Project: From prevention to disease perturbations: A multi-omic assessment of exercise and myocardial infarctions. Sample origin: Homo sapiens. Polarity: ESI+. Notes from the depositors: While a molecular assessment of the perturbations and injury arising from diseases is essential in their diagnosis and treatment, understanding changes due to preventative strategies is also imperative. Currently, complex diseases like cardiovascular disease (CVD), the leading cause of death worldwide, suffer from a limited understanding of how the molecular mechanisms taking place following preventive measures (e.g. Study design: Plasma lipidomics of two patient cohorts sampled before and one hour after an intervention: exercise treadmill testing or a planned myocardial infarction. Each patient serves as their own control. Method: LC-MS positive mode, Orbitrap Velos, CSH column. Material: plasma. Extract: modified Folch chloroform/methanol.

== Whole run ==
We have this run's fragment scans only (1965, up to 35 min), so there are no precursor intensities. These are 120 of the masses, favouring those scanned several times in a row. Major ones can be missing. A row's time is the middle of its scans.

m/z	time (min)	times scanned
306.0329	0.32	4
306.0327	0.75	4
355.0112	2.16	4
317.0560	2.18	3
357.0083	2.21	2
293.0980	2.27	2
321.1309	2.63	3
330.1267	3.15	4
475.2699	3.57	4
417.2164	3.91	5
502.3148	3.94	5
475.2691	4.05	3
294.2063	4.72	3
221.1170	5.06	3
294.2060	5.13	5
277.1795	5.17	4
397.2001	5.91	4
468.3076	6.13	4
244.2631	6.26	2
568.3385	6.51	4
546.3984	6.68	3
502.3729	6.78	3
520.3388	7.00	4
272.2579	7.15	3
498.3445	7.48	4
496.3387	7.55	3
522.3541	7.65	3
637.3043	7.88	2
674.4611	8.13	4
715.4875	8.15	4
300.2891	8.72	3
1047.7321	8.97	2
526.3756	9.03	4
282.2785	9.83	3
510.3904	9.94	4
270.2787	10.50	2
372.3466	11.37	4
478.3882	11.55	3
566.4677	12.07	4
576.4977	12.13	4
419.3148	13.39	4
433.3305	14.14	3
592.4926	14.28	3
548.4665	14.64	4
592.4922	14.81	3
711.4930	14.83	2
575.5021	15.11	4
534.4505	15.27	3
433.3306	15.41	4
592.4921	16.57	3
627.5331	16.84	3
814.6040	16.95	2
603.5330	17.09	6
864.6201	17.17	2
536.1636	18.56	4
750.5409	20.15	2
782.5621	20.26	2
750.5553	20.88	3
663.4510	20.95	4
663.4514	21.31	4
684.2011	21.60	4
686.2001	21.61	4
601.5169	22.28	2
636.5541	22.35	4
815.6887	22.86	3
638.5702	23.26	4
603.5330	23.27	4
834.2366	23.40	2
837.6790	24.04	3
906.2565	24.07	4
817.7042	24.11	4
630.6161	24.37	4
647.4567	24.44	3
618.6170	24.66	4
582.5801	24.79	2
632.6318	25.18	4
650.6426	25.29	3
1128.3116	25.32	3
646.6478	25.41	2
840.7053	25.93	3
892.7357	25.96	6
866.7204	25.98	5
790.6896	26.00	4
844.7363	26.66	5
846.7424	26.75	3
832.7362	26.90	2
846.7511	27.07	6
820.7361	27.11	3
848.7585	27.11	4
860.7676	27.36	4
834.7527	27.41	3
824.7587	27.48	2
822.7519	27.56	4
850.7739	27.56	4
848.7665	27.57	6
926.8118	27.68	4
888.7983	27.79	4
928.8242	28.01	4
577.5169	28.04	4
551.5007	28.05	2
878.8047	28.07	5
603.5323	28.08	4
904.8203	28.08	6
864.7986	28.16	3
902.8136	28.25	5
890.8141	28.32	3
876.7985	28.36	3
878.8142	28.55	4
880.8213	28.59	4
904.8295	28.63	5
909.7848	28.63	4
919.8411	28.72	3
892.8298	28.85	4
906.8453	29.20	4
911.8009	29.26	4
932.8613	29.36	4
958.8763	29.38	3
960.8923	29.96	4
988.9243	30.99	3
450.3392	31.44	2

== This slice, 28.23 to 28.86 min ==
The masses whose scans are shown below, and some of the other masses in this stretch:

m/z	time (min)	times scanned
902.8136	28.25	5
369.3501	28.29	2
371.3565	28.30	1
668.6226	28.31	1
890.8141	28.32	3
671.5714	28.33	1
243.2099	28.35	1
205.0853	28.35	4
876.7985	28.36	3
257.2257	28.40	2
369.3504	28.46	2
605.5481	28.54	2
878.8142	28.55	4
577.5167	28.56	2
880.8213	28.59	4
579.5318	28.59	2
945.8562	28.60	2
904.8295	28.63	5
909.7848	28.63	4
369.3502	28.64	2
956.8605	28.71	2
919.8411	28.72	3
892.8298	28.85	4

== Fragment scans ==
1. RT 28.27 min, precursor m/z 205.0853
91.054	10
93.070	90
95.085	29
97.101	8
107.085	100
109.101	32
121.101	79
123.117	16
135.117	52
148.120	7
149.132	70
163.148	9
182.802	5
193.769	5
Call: Fragments: 121.101 C9H13+, 107.085 C8H11+, 93.070 C7H9+, 91.054 C7H7+. Ion formula C12H13O3+; adduct and structure open.

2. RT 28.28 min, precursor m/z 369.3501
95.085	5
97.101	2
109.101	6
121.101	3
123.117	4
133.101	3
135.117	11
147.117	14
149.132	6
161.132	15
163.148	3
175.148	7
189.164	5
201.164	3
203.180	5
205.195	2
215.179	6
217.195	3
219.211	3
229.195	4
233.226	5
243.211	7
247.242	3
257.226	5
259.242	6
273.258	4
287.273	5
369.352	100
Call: Fragments: 175.148 C13H19+, 161.132 C12H17+, 147.117 C11H15+, 135.117 C10H15+. Ion formula C27H45+; adduct and structure open.

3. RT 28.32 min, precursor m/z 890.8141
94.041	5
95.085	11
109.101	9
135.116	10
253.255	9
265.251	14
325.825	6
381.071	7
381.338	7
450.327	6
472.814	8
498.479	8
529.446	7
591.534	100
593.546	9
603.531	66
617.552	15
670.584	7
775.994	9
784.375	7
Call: Peaks explained: 603.531 C39H71O4+, 591.534 C38H71O4+. [M+NH4]+ of TG 53:2, C56H104O6 (rule-based lipid annotation). Sum composition; the individual chains are not resolved.

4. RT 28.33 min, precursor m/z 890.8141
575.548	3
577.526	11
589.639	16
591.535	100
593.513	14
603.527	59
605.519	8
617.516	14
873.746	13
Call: Fragments: 593.513 C37H69O5+, 591.535 C38H71O4+. Likely formula C56H104O6 ([M+NH4]+, ion C56H108NO6+). Likely class: Glycerolipids.

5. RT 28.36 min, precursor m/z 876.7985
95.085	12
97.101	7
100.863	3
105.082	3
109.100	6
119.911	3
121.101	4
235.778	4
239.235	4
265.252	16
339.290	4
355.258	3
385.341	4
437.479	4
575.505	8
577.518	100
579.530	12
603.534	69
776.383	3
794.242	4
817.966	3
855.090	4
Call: Fragments: 603.534 C39H71O4+, 577.518 C37H69O4+, 575.505 C37H67O4+, 265.252 C18H33O+, 97.101 C7H13+, 95.085 C7H11+. triacylglycerol; TG 52:2; C55H102O6; [M+NH4]+.

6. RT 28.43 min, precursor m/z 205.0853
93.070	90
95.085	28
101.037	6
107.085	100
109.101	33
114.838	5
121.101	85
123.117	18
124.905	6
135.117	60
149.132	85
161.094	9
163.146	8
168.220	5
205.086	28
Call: Peaks explained: 121.101 C9H13+, 107.085 C8H11+, 93.070 C7H9+. Ion formula C12H13O3+; adduct and structure open.

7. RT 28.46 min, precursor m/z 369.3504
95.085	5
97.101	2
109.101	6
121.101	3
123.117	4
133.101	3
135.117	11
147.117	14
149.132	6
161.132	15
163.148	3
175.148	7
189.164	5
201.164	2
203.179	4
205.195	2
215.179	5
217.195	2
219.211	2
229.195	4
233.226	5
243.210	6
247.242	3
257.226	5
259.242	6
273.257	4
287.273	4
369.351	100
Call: Assigned product ions: 175.148 C13H19+, 161.132 C12H17+, 149.132 C11H17+, 147.117 C11H15+, 135.117 C10H15+, 109.101 C8H13+. Ion formula C27H45+; adduct and structure open.

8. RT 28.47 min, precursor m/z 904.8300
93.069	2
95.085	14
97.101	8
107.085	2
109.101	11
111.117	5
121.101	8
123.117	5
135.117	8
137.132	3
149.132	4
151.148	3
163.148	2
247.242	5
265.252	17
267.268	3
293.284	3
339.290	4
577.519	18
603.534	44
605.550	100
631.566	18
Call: Peaks explained: 631.566 C41H75O4+, 605.550 C39H73O4+, 603.534 C39H71O4+, 577.519 C37H69O4+, 265.252 C18H33O+, 95.085 C7H11+. Level 3: TG 54:2 | C57H106O6 | [M+NH4]+.

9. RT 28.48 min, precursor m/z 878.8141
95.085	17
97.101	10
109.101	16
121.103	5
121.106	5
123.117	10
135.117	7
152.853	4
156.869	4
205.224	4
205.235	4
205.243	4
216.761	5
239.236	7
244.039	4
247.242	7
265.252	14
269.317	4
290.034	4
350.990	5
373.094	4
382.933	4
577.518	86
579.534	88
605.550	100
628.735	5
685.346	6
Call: Fragment formulas: 605.550 C39H73O4+, 579.534 C37H71O4+, 577.518 C37H69O4+. Lipid: TG 52:1 (C55H104O6, [M+NH4]+).

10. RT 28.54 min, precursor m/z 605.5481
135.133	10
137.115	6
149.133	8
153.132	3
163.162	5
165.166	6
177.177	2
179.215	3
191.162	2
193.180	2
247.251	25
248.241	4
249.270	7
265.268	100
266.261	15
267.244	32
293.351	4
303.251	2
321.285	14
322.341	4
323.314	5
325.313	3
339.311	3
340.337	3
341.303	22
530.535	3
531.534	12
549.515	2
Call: Peaks explained: 341.303 C21H41O3+, 149.133 C11H17+. Tentative composition C39H73O4+. Much of the strong signal is not assigned to this ion.

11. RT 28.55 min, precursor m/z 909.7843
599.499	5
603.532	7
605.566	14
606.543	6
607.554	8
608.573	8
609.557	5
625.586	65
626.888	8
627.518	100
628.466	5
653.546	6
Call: Comes out with scan 8, and the two masses fit one molecule, C57H106O6, as [M+NH4]+ there and [M+Na]+ here. So this ion is probably C57H106NaO6+.

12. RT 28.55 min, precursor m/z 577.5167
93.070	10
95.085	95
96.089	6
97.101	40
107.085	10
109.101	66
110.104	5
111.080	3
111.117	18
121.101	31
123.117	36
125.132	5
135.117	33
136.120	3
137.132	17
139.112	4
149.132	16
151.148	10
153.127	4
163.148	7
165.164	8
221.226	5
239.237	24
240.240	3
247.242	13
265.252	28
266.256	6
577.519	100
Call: Assigned ions: 123.117 C9H15+, 109.101 C8H13+, 97.101 C7H13+, 95.085 C7H11+. Ion formula C37H69O4+; adduct and structure open.

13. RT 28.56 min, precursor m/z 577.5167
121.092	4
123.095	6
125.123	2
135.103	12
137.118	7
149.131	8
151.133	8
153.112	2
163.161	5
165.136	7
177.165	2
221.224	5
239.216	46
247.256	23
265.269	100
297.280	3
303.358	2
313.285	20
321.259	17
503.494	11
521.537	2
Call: Ion formula C37H69O4+; adduct and structure open. This scan alone may not settle the call. Much of the strong signal is not assigned to this ion.

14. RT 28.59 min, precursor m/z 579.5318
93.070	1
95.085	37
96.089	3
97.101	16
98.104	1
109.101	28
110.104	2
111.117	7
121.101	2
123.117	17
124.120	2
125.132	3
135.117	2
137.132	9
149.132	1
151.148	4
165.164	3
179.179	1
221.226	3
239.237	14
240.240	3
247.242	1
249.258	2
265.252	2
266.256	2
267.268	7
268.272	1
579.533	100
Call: Fragment formulas: 109.101 C8H13+, 95.085 C7H11+. Tentative composition C37H71O4+.

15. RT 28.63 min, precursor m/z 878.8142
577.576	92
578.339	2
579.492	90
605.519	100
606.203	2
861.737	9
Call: Ion formula C55H108NO6+; adduct and structure open. This scan alone may not settle the call. Much of the strong signal is not assigned to this ion.

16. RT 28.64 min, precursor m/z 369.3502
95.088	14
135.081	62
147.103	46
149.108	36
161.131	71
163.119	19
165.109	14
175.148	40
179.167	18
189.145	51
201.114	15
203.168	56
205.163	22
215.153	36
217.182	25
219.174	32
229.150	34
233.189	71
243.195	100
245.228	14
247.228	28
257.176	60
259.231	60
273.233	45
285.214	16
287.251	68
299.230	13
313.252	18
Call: Ion formula C27H45+; adduct and structure open. This scan alone may not settle the call. Much of the strong signal is not assigned to this ion.

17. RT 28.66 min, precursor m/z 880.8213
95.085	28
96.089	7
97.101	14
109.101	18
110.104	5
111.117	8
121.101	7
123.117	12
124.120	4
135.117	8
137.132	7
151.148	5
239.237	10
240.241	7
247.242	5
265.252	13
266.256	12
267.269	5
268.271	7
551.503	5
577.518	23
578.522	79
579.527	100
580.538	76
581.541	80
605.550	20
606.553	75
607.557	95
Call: Ion formula C55H108NO6+; adduct and structure open. The selected precursor is its M+2 isotope peak.

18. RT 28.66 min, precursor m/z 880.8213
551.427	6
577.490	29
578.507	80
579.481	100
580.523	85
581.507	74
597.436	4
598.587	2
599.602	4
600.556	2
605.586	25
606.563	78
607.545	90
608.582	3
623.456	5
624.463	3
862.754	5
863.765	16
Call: Ion formula C55H108NO6+; adduct and structure open. The selected precursor is its M+2 isotope peak.

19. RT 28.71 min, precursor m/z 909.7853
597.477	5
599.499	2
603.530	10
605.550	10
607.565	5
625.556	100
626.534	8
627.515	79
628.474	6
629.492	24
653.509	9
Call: This mass peaks at the same time as that of scan 8, and the two masses fit one molecule, C57H106O6, as [M+NH4]+ there and [M+Na]+ here. The ion is then C57H106NaO6+.

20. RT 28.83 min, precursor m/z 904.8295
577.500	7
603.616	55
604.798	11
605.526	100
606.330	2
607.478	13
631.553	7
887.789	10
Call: Tentative composition C57H110NO6+. Much of the strong signal is not assigned to this ion.

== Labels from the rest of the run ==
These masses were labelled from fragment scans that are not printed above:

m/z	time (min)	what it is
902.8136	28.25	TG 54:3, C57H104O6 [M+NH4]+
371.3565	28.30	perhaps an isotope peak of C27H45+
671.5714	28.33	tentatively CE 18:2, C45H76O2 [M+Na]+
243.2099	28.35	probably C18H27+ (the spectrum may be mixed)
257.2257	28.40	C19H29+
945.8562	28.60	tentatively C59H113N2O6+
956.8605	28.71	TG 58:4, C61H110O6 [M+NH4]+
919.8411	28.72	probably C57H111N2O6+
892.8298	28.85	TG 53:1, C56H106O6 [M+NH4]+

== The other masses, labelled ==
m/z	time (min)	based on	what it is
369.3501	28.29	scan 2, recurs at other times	C27H45+ (perhaps background, or a peak's tail)
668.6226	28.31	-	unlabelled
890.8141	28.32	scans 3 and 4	TG 53:2, C56H104O6 [M+NH4]+
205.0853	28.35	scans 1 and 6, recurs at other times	C12H13O3+ (perhaps background, or a peak's tail)
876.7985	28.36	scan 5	TG 52:2, C55H102O6 [M+NH4]+
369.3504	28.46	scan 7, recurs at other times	C27H45+ (perhaps background, or a peak's tail)
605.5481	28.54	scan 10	tentatively C39H73O4+ (the spectrum may be mixed)
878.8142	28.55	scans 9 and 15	TG 52:1, C55H104O6 [M+NH4]+
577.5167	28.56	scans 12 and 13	C37H69O4+
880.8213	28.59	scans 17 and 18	perhaps an isotope peak of C55H108NO6+
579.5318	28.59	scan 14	tentatively C37H71O4+
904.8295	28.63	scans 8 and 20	TG 54:2, C57H106O6 [M+NH4]+
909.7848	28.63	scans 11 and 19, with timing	probably [M+Na]+ of the molecule that gives 904.8295 (TG 54:2)
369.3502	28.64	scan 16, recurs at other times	probably C27H45+ (the spectrum may be mixed) (perhaps background, or a peak's tail)

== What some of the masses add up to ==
- At 28.63 min, 2 masses probably come from one molecule, TG 54:2 (C57H106O6): 904.8295 [M+NH4]+ and 909.7848 [M+Na]+.